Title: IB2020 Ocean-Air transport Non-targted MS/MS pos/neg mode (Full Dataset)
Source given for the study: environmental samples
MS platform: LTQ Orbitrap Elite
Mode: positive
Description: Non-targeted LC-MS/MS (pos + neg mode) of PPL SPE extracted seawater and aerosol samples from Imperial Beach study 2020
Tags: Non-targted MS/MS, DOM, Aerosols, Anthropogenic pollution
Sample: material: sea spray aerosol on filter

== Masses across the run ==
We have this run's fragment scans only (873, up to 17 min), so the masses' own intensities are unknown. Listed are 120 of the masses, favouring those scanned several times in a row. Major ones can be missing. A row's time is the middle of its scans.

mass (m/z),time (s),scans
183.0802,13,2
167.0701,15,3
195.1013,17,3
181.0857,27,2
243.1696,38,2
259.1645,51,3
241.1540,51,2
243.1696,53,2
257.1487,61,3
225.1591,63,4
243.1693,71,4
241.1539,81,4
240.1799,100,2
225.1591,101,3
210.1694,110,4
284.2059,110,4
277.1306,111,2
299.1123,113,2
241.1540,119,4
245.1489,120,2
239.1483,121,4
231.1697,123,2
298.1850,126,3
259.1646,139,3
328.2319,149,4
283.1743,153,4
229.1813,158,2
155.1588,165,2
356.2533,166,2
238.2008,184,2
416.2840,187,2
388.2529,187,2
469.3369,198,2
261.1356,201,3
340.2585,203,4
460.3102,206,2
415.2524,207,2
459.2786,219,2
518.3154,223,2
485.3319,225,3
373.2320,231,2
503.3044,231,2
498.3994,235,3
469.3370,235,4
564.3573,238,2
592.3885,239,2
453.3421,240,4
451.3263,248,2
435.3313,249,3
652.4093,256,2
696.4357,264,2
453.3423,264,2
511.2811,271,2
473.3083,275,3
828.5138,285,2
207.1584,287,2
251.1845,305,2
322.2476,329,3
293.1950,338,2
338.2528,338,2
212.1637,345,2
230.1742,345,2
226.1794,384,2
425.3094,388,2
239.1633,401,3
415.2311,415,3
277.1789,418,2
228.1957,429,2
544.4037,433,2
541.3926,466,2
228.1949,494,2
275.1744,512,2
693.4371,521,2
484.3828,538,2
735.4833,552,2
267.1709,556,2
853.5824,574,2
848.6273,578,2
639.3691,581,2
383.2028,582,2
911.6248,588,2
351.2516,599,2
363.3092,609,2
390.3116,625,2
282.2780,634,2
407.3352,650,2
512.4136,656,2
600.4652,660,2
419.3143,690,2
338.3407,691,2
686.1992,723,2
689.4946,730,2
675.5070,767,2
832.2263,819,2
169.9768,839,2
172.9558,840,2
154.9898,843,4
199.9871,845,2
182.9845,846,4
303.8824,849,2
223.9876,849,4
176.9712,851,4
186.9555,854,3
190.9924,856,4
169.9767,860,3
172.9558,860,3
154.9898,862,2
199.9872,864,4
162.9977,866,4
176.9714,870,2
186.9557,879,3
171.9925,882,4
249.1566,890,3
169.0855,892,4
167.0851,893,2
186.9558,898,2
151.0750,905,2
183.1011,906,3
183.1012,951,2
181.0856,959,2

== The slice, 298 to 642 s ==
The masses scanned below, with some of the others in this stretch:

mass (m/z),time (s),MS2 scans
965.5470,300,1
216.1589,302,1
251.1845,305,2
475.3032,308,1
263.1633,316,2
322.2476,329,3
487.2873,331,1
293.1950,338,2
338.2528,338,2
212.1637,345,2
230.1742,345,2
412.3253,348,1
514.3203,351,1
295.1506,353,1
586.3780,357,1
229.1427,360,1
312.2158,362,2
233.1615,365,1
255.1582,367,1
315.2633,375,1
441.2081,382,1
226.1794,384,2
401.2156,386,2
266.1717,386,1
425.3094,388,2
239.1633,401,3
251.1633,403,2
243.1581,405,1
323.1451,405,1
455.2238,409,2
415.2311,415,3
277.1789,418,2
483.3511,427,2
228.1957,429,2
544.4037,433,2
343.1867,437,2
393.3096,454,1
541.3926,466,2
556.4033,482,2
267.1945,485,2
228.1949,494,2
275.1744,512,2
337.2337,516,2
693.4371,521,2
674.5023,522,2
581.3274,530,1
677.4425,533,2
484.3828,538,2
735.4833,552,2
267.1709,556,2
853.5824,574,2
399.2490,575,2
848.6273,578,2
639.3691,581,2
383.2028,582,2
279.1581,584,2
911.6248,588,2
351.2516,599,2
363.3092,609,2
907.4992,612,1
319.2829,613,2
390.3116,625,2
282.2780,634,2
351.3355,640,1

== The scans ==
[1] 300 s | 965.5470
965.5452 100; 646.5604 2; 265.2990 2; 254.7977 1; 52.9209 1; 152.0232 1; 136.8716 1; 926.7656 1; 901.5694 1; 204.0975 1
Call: Ion formula C42H86NaO22+; adduct and structure open. This ion alone may not settle the call.

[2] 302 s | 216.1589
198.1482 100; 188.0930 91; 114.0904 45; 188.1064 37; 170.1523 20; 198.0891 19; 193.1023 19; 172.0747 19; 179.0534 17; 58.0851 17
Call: Ion formula C11H22NO3+; adduct and structure open.

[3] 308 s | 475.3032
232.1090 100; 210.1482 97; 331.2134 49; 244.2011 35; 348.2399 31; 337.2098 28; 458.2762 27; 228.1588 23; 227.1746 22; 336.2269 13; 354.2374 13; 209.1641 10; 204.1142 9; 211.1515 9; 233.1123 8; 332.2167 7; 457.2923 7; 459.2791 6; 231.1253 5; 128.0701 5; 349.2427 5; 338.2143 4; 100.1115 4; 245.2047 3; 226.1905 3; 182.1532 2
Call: Neutral losses: NH3 to 458.2762. Tentative formulas, best first: C27H40N4NaO2+ 0.19. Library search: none.

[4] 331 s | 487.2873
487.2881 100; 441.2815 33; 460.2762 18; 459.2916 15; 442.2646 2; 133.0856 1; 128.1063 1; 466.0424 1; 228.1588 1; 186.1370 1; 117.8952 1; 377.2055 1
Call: Neutral losses: HCN to 460.2762, CO to 459.2916, CH2O2 to 441.2815. Tentative formulas, best first: C24H40N4NaO5+ 0.10. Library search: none.

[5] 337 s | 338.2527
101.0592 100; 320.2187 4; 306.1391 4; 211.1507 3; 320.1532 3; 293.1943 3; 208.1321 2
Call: Ion formula probably C16H36NO6+. Confidence 0.57.
Annotated peaks:
  101.0592 C5H9O2+

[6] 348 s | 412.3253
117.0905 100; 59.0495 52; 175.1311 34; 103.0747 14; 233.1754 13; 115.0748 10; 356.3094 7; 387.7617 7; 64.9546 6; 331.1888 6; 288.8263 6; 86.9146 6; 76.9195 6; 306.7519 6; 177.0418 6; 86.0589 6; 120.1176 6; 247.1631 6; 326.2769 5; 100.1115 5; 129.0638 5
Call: Likely formula C20H42O7 ([M+NH4]+, ion C20H46NO7+). Confidence 0.90. Class: Organooxygen compounds. This scan alone may not settle the call.
Annotated peaks:
  175.1311 C9H19O3+
  117.0905 C6H13O2+
  115.0748 C6H11O2+
  103.0747 C5H11O2+
  59.0495 C3H7O+
Possible structures for C20H42O7 [M+NH4]+ (probability):
  CCOC(C)COC(C)COC(C)COC(C)COC(C)COC(C)CO 0.35
  CCOCC(C)OCC(C)OCC(C)OCC(C)OCC(C)OCC(C)O 0.22
  other 0.43

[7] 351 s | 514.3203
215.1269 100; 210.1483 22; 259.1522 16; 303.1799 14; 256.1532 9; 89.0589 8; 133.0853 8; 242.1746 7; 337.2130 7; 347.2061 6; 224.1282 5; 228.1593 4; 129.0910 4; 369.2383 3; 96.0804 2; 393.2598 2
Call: Ion formula probably C23H48NO11+. This scan alone may not settle the call. Confidence 0.89.
Annotated peaks:
  259.1522 C13H23O5+
  256.1532 C13H22NO4+
  242.1746 C13H24NO3+
  215.1269 C11H19O4+
  210.1483 C12H20NO2+
  133.0853 C6H13O3+
  89.0589 C4H9O2+

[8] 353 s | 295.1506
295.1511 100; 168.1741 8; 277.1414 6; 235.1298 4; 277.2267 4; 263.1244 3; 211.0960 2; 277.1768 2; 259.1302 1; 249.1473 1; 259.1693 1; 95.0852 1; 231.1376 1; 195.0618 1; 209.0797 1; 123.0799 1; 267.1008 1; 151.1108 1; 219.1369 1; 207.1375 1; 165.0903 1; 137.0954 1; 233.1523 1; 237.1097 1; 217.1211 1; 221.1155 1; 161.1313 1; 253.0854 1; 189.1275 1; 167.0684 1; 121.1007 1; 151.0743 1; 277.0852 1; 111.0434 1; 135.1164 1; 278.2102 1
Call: Ion formula probably C14H24NaO5+.

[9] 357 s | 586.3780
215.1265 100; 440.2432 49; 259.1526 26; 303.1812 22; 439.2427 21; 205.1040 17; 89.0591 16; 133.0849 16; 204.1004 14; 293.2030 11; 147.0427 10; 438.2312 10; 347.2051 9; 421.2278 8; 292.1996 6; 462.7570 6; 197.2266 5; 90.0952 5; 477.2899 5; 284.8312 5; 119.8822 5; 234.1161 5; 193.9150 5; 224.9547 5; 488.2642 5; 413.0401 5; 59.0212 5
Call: Ion formula C27H56NO12+; adduct and structure open. This scan alone may not settle the call. Confidence 0.96.
Annotated peaks:
  303.1812 C18H25NO3+•
  259.1526 C13H23O5+
  215.1265 C11H19O4+
  204.1004 C12H14NO2+
  147.0427 C9H7O2+
  133.0849 C6H13O3+
  89.0591 C4H9O2+

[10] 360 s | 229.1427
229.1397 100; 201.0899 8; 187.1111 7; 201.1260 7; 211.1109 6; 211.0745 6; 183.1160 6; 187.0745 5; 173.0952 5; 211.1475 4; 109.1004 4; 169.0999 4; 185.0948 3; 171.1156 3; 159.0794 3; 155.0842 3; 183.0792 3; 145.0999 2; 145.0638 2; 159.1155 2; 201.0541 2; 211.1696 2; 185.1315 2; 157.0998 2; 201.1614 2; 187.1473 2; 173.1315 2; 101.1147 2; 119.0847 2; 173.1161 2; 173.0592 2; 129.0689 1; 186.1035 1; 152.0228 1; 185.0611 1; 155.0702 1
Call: By mass alone: 173.1161 C9H17O3+, 109.1004 C8H13+. Formula: undetermined. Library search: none.

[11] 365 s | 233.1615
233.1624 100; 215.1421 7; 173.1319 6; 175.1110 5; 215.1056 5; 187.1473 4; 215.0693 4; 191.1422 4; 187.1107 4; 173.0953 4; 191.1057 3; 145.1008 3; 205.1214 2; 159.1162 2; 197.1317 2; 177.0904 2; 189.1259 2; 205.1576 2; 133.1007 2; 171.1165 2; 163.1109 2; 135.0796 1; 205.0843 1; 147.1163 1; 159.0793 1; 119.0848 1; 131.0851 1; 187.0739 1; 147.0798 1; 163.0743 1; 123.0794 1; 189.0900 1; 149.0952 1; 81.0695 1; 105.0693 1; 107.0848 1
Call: Ion formula C12H22N2NaO+; adduct and structure open. This ion alone may not settle the call.

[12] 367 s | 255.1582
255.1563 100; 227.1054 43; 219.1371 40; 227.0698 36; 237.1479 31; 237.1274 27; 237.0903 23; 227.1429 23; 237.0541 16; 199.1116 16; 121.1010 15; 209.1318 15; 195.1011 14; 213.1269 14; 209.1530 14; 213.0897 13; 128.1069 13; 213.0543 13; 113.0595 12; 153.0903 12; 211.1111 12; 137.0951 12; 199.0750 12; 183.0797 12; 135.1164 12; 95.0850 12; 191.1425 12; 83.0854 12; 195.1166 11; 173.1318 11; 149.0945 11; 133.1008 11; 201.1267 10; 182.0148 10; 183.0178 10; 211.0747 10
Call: Ion formula C14H23O4+; adduct and structure open. This scan alone may not settle the call.

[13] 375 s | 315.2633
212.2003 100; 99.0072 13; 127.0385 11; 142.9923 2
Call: Ion formula probably C17H35N2O3+. This scan alone may not settle the call. Confidence 0.84.
Annotated peaks:
  212.2003 C13H26NO+
  127.0385 C6H7O3+
  99.0072 C4H3O3+

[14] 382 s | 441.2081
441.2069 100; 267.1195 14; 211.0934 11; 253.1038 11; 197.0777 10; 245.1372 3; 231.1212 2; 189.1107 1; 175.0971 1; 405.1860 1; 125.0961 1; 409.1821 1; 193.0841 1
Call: Ion formula probably C20H34NaO9+.
Annotated peaks:
  441.2069 precursor
  267.1195 C12H20NaO5+
  253.1038 C11H18NaO5+
  245.1372 C12H21O5+
  231.1212 C11H19O5+
  211.0934 C9H16NaO4+
  197.0777 C8H14NaO4+
  189.1107 C9H17O4+
  125.0961 C8H13O+

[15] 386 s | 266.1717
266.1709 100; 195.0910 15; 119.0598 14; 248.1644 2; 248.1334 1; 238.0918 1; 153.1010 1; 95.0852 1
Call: Ion formula C13H25NNaO3+; adduct and structure open. This ion alone may not settle the call.

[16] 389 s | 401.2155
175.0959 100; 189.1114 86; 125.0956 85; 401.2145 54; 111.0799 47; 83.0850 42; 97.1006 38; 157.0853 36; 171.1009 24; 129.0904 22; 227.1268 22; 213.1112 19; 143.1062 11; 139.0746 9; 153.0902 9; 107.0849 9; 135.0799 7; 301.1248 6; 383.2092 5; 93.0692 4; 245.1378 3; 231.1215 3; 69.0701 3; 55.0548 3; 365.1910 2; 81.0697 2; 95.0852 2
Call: Ion formula probably C20H33O8+. Confidence 0.70.
Annotated peaks:
  401.2145 precursor
  227.1268 C12H19O4+
  213.1112 C11H17O4+
  189.1114 C9H17O4+
  175.0959 C8H15O4+
  171.1009 C9H15O3+
  157.0853 C8H13O3+
  153.0902 C9H13O2+
  143.1062 C8H15O2+
  139.0746 C8H11O2+
  135.0799 C9H11O+
  129.0904 C7H13O2+
  125.0956 C8H13O+
  111.0799 C7H11O+
  107.0849 C8H11+
  97.1006 C7H13+
  83.0850 C6H11+

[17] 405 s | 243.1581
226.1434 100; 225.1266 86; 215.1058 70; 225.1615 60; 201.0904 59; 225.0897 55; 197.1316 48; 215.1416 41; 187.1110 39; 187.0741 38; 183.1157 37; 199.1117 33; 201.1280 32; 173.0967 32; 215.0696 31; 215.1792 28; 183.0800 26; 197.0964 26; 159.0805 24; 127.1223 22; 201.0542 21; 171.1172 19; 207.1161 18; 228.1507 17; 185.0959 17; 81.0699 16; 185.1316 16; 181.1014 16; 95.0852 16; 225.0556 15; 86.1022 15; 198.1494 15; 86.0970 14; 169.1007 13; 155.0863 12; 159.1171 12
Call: By mass alone: 127.1223 C7H15N2+, 95.0852 C7H11+, 81.0699 C6H9+. Formula: undetermined. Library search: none.

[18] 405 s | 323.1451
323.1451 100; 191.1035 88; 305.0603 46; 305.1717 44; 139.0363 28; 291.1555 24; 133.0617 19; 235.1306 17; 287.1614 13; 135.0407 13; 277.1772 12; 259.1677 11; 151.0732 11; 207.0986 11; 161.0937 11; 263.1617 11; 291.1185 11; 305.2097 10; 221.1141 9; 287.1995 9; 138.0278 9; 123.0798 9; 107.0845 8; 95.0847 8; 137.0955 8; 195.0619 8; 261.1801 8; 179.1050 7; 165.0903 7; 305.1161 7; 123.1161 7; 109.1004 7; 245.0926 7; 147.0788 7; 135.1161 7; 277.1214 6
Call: Likely formula C15H24O6 ([M+Na]+, ion C15H24NaO6+).

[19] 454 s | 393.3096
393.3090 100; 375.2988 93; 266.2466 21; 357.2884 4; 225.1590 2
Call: Ion formula C23H41N2O3+; adduct and structure open. Confidence 0.99.
Annotated peaks:
  393.3090 precursor
  375.2988 C23H39N2O2+ loss of H2O
  357.2884 C23H37N2O+ loss of 2 H2O
  266.2466 C17H32NO+

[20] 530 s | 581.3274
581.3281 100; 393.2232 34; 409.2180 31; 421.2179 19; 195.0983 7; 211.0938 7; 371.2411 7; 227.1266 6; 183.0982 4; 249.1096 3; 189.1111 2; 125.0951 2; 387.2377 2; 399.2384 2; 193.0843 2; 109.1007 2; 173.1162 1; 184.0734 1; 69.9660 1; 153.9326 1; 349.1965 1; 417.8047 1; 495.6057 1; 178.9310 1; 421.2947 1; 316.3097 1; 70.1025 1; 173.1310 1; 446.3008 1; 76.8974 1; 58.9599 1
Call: Likely formula C29H50O10 ([M+Na]+, ion C29H50NaO10+). Confidence 0.97.
Annotated peaks:
  581.3281 precursor
  421.2179 C21H34NaO7+
  409.2180 C20H34NaO7+
  393.2232 C20H34NaO6+
  371.2411 C20H35O6+
  227.1266 C12H19O4+
  211.0938 C9H16NaO4+
  195.0983 C9H16NaO3+
  193.0843 C11H13O3+
  189.1111 C9H17O4+
  183.0982 C8H16NaO3+
  173.1162 C9H17O3+
  125.0951 C8H13O+
  109.1007 C8H13+

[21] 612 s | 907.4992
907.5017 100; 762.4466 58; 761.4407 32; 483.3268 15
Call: Ion formula C46H76NaO16+; adduct and structure open. Confidence 0.97.
Annotated peaks:
  907.5017 precursor
  762.4466 C40H67NaO12+•
  761.4407 C40H66NaO12+
  483.3268 C25H48NaO7+

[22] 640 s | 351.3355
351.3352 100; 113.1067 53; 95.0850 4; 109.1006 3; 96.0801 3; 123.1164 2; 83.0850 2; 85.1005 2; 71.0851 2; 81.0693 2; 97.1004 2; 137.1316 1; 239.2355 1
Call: Ion formula C22H43N2O+; adduct and structure open. Confidence 0.98.
Annotated peaks:
  351.3352 precursor
  123.1164 C9H15+
  113.1067 C6H13N2+
  109.1006 C8H13+
  96.0801 C6H10N+
  95.0850 C7H11+

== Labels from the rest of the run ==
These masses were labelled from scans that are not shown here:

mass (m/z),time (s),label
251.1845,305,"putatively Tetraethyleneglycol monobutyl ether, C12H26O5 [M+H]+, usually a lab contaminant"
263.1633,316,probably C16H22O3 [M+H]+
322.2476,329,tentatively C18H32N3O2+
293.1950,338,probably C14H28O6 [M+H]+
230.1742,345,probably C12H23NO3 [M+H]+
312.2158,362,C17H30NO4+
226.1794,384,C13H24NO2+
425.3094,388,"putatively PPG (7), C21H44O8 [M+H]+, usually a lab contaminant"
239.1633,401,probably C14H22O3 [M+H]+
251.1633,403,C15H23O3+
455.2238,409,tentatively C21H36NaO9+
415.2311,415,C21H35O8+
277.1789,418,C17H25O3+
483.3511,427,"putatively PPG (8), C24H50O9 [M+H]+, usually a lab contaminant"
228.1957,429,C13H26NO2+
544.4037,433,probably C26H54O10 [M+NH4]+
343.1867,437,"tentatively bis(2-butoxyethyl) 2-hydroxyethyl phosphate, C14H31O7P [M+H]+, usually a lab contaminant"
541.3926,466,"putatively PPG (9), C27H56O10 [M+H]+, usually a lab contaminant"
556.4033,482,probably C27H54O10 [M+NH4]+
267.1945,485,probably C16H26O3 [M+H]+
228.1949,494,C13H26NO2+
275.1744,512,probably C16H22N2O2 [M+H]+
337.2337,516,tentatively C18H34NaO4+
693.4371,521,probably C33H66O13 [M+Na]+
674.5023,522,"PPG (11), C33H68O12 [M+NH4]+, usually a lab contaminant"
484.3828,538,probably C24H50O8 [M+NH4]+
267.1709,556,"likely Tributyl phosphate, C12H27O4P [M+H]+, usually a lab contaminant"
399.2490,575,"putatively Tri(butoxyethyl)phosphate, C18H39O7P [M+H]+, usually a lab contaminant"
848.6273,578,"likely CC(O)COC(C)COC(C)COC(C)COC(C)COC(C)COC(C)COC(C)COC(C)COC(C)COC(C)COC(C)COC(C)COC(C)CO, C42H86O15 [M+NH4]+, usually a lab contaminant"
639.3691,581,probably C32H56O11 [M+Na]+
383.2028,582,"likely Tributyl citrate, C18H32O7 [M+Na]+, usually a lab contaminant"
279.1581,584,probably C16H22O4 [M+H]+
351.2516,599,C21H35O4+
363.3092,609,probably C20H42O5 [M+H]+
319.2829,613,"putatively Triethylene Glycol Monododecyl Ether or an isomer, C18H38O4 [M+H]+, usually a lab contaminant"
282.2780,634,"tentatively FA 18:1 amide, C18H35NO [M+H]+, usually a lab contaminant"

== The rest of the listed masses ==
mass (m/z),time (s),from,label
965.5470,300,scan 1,probably C42H86NaO22+
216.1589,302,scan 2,probably C11H22NO3+
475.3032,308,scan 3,unknown
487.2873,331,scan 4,unknown
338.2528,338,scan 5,tentatively C16H36NO6+
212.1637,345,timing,probably [M+H-H2O]+ of the molecule that gives 230.1742 (C12H23NO3)
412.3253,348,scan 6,probably C20H42O7 [M+NH4]+
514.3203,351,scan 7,"tentatively C23H48NO11+, in a PEG-type series, so probably a contaminant"
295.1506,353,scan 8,tentatively C14H24NaO5+
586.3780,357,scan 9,probably C27H56NO12+
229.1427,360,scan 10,unknown
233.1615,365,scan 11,probably C12H22N2NaO+
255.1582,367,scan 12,probably C14H23O4+
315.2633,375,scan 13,tentatively C17H35N2O3+
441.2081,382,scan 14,tentatively C20H34NaO9+
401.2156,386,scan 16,tentatively C20H33O8+
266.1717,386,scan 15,probably C13H25NNaO3+
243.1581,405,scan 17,unknown
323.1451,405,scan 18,probably C15H24O6 [M+Na]+
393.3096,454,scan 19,C23H41N2O3+
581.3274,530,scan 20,probably C29H50O10 [M+Na]+
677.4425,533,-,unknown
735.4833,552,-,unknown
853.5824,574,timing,"probably [M+Na]+ of the molecule that gives 848.6273 (C42H86O15), usually a lab contaminant"
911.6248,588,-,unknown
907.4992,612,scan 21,C46H76NaO16+
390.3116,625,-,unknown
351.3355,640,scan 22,C22H43N2O+

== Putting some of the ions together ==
- At 345 s, 2 masses probably come from one molecule, C12H23NO3: 230.1742 [M+H]+ and 212.1637 [M+H-H2O]+.
- At 578 s, 2 masses probably come from one molecule, likely CC(O)COC(C)COC(C)COC(C)COC(C)COC(C)COC(C)COC(C)COC(C)COC(C)COC(C)COC(C)COC(C)COC(C)CO (C42H86O15), usually a lab contaminant: 848.6273 [M+NH4]+ and 853.5824 [M+Na]+.